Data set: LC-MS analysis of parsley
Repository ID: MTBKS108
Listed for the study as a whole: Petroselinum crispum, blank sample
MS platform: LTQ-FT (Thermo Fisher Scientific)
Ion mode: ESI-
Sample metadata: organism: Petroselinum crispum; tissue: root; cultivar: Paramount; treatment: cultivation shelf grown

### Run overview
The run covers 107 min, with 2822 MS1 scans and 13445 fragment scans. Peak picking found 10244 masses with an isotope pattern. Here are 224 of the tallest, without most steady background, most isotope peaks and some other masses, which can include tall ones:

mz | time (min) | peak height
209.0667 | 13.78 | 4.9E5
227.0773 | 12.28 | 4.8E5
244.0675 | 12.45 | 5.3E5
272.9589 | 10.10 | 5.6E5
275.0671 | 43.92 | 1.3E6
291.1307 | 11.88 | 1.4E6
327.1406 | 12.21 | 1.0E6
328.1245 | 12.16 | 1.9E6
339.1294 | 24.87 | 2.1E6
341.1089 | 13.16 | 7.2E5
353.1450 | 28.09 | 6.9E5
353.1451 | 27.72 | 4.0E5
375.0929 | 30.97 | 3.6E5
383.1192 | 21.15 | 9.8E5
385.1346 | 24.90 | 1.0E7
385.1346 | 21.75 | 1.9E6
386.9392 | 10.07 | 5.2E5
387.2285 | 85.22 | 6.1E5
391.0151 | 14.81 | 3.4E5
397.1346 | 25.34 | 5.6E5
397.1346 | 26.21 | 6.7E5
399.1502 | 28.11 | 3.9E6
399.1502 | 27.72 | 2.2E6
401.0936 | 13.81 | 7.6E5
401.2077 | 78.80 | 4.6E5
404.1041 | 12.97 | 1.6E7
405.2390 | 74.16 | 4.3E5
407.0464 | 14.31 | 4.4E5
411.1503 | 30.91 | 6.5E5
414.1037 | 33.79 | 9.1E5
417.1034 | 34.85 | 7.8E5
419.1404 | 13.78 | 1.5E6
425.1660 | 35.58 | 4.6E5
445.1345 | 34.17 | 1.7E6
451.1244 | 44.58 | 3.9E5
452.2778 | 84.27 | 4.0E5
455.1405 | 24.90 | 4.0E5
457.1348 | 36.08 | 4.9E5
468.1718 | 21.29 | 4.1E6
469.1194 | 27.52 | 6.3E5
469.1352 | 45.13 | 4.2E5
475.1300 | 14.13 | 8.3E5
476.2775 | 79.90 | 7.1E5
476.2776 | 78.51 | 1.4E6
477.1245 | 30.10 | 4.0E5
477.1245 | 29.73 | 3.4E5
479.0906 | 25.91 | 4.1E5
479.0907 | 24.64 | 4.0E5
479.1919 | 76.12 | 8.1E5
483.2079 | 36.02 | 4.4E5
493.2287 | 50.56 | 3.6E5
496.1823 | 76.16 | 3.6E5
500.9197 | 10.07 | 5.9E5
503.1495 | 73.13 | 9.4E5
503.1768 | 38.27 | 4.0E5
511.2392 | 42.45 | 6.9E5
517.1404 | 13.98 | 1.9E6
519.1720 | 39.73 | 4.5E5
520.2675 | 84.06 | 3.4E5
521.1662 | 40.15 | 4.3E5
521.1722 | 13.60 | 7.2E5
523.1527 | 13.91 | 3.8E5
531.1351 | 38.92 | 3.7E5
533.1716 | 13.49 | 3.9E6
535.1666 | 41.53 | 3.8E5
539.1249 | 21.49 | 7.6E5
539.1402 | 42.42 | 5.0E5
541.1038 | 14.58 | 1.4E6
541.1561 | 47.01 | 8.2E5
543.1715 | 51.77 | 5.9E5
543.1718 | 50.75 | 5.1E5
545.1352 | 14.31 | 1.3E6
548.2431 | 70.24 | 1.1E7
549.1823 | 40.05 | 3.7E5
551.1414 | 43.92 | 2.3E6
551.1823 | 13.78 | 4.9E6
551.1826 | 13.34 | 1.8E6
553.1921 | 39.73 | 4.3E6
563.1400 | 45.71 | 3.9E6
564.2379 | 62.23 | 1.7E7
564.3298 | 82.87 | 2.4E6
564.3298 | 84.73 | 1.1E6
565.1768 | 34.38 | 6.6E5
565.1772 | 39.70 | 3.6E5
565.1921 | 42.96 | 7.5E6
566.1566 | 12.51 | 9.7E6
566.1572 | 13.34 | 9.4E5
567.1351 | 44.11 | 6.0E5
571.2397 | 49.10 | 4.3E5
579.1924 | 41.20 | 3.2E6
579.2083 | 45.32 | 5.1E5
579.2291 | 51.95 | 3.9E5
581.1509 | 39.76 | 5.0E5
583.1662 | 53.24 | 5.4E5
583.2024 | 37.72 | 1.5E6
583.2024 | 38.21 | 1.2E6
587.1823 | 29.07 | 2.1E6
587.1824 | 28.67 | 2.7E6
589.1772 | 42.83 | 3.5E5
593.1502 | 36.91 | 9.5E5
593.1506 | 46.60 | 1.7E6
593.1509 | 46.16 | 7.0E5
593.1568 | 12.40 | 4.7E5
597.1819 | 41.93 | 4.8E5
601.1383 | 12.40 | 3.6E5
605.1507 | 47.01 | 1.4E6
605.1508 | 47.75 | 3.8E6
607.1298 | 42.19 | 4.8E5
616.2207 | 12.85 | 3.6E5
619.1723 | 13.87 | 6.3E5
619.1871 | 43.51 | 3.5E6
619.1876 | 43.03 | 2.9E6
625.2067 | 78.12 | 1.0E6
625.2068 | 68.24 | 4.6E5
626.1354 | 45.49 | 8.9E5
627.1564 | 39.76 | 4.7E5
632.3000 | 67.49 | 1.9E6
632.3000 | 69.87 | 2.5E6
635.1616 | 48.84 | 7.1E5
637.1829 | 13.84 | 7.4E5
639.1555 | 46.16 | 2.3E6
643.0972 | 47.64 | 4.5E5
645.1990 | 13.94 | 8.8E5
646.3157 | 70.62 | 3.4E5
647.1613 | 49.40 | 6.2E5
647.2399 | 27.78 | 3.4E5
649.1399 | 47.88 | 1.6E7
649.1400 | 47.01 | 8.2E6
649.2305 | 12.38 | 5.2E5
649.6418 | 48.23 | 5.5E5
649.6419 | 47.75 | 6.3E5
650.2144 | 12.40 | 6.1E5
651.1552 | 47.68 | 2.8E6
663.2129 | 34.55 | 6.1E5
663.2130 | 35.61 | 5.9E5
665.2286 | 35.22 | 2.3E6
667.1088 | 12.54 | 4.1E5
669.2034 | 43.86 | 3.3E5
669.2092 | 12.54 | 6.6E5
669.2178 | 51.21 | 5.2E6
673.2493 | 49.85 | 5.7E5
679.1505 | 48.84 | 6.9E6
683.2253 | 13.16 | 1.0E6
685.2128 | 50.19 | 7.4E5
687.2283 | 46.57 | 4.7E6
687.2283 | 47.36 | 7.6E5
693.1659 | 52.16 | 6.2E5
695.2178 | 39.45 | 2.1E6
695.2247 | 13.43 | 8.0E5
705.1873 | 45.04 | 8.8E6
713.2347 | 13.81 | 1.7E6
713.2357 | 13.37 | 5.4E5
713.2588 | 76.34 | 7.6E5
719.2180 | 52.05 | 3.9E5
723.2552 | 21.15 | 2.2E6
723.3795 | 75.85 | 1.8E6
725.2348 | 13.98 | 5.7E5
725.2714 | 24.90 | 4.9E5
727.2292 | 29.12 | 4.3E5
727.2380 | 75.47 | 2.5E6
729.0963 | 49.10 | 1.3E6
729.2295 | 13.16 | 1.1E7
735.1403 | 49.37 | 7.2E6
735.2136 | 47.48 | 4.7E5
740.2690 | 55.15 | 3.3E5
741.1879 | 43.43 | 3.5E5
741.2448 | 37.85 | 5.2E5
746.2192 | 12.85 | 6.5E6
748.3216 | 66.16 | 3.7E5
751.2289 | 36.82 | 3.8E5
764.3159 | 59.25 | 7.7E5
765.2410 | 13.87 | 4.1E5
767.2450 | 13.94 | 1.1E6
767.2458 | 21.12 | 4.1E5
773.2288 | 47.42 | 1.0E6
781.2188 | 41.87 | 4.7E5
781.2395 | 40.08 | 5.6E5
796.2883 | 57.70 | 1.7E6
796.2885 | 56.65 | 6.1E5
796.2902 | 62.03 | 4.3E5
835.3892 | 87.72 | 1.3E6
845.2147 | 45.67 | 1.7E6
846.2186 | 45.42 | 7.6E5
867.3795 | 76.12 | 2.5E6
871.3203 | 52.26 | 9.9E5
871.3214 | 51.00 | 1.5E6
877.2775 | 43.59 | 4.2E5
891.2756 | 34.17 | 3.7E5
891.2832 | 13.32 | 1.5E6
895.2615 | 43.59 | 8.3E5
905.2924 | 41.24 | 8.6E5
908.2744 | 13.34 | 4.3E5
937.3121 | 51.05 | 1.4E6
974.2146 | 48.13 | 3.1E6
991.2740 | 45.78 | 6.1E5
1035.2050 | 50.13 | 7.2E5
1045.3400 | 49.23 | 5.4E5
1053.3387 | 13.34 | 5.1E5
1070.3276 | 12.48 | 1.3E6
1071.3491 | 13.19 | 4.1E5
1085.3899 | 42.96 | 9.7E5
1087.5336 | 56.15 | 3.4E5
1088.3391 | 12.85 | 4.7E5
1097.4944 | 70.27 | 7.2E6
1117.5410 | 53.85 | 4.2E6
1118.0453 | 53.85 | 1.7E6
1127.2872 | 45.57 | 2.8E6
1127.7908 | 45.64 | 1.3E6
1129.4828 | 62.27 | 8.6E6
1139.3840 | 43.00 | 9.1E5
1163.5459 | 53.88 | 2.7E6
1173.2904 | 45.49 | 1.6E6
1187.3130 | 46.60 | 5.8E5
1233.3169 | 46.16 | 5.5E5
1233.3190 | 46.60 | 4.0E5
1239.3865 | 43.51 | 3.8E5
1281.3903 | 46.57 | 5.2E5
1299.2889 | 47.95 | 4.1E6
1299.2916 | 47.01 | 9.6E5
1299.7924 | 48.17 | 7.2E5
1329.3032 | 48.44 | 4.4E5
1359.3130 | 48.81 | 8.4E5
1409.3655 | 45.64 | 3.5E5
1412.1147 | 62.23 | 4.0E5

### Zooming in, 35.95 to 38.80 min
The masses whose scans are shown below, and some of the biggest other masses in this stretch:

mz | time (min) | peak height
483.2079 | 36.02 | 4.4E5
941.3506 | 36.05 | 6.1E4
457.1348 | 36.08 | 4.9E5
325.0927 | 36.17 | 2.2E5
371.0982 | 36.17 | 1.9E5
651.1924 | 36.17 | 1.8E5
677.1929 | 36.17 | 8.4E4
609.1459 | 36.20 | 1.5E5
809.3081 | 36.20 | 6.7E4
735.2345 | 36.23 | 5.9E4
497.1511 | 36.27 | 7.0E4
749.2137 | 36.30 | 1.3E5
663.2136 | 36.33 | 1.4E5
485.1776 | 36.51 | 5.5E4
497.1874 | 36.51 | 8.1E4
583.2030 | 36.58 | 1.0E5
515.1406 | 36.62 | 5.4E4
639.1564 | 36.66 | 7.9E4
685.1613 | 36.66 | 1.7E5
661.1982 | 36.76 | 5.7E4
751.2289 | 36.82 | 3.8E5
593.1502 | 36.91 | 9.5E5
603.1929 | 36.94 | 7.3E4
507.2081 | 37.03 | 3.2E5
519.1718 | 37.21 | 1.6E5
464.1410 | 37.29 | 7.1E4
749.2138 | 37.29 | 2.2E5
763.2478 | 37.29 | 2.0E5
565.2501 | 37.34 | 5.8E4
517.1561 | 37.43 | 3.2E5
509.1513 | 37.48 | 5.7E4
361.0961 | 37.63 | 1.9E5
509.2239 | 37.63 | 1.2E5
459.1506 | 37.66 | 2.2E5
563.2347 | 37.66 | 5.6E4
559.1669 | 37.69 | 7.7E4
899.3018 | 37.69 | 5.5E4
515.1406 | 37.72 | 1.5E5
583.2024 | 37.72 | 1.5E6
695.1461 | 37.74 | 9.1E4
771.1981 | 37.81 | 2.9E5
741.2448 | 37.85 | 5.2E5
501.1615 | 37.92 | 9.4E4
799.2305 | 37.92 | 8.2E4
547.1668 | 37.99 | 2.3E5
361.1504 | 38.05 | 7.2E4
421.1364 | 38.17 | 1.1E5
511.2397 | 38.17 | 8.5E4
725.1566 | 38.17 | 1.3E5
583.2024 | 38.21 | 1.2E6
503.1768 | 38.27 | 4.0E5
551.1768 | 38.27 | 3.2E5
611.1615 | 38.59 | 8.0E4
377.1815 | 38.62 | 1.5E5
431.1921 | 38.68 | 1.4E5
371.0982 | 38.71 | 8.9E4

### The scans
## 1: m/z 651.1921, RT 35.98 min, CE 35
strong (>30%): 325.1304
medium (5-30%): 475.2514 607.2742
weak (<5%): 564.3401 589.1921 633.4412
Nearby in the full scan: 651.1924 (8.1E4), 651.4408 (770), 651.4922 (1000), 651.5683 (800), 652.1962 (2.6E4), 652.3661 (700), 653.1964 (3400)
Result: Tentative composition C30H35O16-. A better scan would help confirm this.
Annotated peaks: 325.1304: C16H21O7-; 589.1921: C29H33O13- (loss of CH2O3)

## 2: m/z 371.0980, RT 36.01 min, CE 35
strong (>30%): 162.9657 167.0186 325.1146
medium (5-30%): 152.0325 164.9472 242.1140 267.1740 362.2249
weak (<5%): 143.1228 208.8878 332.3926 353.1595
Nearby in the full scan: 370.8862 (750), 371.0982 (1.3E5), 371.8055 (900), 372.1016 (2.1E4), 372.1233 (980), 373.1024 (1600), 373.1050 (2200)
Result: Tentative composition C16H19O10-. Another ion of the same compound would help confirm this. Some main peaks are unassigned, so the spectrum may be mixed.

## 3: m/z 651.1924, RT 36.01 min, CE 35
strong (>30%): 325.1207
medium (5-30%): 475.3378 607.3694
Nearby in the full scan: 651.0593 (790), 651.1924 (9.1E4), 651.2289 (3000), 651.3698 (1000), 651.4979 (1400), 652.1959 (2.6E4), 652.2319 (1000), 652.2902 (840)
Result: Tentative composition C30H35O16-. A better scan would help confirm this.

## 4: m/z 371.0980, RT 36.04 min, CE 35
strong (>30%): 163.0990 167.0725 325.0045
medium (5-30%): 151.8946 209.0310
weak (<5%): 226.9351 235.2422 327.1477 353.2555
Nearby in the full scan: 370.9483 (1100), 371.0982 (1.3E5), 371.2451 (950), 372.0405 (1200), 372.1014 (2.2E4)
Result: Tentative composition C16H19O10-. Another ion of the same compound would help confirm this.

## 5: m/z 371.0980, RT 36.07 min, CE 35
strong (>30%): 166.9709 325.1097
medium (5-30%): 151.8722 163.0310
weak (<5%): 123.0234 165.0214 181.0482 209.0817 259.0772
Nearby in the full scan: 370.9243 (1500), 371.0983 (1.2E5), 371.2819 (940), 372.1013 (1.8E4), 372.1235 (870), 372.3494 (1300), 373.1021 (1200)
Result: Tentative composition C16H19O10-. Another ion of the same compound would help confirm this. Some main peaks are unassigned, so the spectrum may be mixed.

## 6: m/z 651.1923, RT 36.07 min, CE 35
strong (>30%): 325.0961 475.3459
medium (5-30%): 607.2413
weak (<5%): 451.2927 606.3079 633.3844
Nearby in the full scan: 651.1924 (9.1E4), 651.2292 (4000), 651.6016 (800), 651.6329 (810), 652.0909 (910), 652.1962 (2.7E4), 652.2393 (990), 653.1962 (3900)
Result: Tentative composition C30H35O16-.

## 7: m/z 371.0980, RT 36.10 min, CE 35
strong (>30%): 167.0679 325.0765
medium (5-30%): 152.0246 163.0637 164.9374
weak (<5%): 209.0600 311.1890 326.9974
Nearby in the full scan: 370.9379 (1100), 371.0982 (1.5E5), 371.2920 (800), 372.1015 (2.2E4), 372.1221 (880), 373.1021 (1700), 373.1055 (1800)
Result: Tentative composition C16H19O10-. Another ion of the same compound would help confirm this. Some main peaks are unassigned, so the spectrum may be mixed.

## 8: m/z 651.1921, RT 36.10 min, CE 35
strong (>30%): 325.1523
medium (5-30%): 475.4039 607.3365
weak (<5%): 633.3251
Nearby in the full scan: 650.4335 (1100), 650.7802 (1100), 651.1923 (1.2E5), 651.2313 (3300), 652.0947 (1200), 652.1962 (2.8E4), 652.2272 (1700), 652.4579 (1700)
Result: Tentative composition C30H35O16-. A better scan would help confirm this.

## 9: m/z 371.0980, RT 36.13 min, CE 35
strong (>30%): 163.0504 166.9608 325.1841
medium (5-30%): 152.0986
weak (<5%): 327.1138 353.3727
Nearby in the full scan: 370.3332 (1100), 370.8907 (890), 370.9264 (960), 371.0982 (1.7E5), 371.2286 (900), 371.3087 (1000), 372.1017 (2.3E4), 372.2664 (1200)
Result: Tentative composition C16H19O10-. Another ion of the same compound would help confirm this. Some main peaks are unassigned, so the spectrum may be mixed.

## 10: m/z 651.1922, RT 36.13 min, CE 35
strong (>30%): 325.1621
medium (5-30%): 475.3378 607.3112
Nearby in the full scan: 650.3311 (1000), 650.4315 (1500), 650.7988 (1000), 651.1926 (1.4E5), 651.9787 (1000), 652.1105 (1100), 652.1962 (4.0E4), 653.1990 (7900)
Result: Tentative composition C30H35O16-. A better scan would help confirm this.

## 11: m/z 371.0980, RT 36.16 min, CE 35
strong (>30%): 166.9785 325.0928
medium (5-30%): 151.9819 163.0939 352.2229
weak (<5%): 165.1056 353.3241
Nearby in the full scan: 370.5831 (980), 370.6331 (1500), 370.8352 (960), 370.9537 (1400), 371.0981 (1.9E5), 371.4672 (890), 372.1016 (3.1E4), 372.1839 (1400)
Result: Tentative composition C16H19O10-. Another ion of the same compound would help confirm this. Some main peaks are unassigned, so the spectrum may be mixed.

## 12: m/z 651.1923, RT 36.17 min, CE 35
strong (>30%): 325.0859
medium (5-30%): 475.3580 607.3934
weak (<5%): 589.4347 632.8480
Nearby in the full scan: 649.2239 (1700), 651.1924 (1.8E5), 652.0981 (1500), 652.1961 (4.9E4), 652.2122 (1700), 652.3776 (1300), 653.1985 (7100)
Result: Tentative composition C30H35O16-. A better scan would help confirm this.
Annotated peaks: 325.0859: C22H13O3-

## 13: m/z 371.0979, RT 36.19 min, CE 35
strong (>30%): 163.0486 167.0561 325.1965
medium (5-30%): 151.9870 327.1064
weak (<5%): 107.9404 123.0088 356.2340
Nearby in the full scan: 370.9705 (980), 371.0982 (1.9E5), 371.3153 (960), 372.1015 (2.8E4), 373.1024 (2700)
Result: Tentative composition C16H19O10-. Another ion of the same compound would help confirm this. Some main peaks are unassigned, so the spectrum may be mixed.

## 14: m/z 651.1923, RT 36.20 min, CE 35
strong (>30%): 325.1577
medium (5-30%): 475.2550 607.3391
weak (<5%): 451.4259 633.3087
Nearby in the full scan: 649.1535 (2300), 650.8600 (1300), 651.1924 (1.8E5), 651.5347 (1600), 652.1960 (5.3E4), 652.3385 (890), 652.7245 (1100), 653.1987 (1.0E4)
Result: Tentative composition C30H35O16-. A better scan would help confirm this.

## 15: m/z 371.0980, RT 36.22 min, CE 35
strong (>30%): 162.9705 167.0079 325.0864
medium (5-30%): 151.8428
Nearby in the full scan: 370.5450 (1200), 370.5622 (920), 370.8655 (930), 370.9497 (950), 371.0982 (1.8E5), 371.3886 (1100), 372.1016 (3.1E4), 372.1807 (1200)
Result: Tentative composition C16H19O10-. Another ion of the same compound would help confirm this. Some main peaks are unassigned, so the spectrum may be mixed.

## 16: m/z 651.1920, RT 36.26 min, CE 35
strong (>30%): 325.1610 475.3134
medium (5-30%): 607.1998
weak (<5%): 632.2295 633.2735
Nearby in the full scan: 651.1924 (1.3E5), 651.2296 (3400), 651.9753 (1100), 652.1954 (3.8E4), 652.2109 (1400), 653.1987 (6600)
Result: Tentative composition C30H35O16-. A better scan would help confirm this.
Annotated peaks: 325.1610: C24H21O-

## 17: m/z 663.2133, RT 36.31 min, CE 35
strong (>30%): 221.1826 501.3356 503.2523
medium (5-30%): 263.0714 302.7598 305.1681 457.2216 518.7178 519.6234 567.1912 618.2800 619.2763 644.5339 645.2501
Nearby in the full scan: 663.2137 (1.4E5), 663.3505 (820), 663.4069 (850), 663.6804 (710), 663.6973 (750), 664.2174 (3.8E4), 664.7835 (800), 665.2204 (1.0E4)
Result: Tentative composition C28H39O18-. Some main peaks are unassigned, so the spectrum may be mixed.

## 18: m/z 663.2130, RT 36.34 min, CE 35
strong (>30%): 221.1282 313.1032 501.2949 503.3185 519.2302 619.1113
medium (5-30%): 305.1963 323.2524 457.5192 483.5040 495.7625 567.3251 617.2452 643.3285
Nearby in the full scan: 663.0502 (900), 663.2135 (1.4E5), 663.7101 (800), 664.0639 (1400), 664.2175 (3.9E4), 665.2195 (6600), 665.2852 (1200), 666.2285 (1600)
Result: Tentative composition C28H39O18-. A better scan would help confirm this. Some main peaks are unassigned, so the spectrum may be mixed.

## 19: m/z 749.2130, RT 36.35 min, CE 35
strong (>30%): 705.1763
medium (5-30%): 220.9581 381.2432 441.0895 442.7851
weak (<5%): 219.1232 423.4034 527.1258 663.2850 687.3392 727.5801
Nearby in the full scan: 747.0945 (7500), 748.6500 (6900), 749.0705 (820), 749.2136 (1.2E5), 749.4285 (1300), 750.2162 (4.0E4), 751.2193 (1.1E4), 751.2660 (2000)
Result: Ranked ion formulas (unconfirmed): C25H42N4O20P- 0.61; C44H33N2O10- 0.31. If right, neutral C25H43N4O20P, [M-H]-.

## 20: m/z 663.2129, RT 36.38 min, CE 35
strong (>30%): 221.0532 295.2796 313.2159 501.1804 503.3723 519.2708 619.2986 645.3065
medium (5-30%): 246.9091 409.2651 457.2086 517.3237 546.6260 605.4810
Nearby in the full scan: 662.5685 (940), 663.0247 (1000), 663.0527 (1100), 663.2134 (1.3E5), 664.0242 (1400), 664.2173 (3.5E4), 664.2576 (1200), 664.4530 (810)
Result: Tentative composition C28H39O18-. Some main peaks are unassigned, so the spectrum may be mixed.

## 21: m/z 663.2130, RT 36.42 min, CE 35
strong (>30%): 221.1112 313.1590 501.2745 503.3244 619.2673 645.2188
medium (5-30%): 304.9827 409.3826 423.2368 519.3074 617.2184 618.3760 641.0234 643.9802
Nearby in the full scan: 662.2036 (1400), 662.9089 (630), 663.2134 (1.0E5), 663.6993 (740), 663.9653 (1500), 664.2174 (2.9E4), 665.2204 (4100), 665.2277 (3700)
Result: Tentative composition C28H39O18-. A better scan would help confirm this. Some main peaks are unassigned, so the spectrum may be mixed.

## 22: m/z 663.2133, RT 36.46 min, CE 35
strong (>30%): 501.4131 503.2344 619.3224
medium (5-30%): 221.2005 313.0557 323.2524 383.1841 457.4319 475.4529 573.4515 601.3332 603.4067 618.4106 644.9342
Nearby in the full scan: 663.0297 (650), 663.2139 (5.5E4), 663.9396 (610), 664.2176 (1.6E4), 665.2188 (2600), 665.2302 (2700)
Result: Tentative composition C28H39O18-. A better scan would help confirm this. Some main peaks are unassigned, so the spectrum may be mixed.

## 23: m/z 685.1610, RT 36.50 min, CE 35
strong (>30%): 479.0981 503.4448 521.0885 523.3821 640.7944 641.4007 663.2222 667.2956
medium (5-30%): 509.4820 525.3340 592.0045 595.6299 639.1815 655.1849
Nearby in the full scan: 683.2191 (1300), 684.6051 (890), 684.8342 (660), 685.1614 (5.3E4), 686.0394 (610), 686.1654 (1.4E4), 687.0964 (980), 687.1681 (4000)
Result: Tentative composition C29H33O19-. Some main peaks are unassigned, so the spectrum may be mixed.

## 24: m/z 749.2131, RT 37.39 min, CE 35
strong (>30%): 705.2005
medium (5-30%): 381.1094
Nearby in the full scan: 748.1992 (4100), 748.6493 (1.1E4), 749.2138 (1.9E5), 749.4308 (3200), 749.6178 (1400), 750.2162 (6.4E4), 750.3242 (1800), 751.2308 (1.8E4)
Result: Ranked ion formulas (unconfirmed): C44H33N2O10- 0.38.

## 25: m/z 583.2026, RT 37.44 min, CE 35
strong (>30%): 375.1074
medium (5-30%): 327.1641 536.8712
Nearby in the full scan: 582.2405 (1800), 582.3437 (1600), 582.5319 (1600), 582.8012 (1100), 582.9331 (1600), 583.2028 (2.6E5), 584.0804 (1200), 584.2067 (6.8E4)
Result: Ion formula C27H35O14-; adduct and structure open.
Annotated peaks: 375.1074: C19H19O8-

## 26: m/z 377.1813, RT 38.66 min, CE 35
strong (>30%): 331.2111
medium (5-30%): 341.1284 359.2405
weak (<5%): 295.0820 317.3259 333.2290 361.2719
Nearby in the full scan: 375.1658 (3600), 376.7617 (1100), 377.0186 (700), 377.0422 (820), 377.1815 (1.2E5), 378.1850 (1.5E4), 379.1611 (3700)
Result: Tentative composition C17H29O9-. A better scan would help confirm this. Some main peaks are unassigned, so the spectrum may be mixed.

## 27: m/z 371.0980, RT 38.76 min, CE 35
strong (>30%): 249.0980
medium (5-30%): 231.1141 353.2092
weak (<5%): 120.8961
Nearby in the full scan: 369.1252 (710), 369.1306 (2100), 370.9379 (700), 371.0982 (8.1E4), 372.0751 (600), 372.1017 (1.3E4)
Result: Tentative composition C16H19O10-.

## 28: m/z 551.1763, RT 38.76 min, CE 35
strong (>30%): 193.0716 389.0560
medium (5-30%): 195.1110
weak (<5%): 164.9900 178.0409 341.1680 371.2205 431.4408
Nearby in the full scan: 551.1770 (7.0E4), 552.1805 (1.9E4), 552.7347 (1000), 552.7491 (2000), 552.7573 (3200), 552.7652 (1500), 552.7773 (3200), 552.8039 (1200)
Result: No confident match or formula.

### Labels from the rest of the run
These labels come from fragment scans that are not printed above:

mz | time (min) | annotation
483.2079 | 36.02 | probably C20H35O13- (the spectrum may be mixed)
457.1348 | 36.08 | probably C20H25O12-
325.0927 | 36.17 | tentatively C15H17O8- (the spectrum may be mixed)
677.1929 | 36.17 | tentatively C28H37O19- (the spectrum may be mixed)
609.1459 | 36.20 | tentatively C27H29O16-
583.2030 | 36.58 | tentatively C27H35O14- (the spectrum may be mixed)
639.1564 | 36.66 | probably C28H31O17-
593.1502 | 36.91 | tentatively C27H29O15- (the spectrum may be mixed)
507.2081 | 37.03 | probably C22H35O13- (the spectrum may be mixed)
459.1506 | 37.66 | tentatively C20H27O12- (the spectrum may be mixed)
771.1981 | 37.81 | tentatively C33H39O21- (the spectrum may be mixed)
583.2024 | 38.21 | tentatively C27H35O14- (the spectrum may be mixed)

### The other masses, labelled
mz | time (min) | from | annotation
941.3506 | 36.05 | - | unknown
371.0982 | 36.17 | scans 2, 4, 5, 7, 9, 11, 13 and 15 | tentatively C16H19O10- (the spectrum may be mixed)
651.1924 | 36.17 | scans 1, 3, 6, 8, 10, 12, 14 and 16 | tentatively C30H35O16-
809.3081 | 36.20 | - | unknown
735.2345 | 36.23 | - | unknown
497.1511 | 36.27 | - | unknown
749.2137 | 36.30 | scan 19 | unknown
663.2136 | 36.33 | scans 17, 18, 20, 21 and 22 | tentatively C28H39O18- (the spectrum may be mixed)
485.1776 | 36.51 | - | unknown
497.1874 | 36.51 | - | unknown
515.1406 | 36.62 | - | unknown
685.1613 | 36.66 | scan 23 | tentatively C29H33O19- (the spectrum may be mixed)
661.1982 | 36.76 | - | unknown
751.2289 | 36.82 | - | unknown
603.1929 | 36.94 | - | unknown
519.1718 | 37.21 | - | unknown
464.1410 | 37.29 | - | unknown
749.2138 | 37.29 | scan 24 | unknown
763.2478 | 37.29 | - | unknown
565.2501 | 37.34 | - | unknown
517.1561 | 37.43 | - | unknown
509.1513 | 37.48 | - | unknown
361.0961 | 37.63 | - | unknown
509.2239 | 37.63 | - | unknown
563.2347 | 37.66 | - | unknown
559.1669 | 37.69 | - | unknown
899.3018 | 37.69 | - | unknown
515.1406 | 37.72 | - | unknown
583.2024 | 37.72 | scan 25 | C27H35O14-
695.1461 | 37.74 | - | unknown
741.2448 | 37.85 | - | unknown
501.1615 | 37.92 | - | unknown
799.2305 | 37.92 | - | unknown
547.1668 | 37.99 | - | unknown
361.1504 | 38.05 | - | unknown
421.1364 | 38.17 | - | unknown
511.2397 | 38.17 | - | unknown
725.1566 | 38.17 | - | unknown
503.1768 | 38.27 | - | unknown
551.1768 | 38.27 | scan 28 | unknown
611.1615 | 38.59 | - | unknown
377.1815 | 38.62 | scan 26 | tentatively C17H29O9- (the spectrum may be mixed)
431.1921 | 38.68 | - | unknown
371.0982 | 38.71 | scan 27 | tentatively C16H19O10-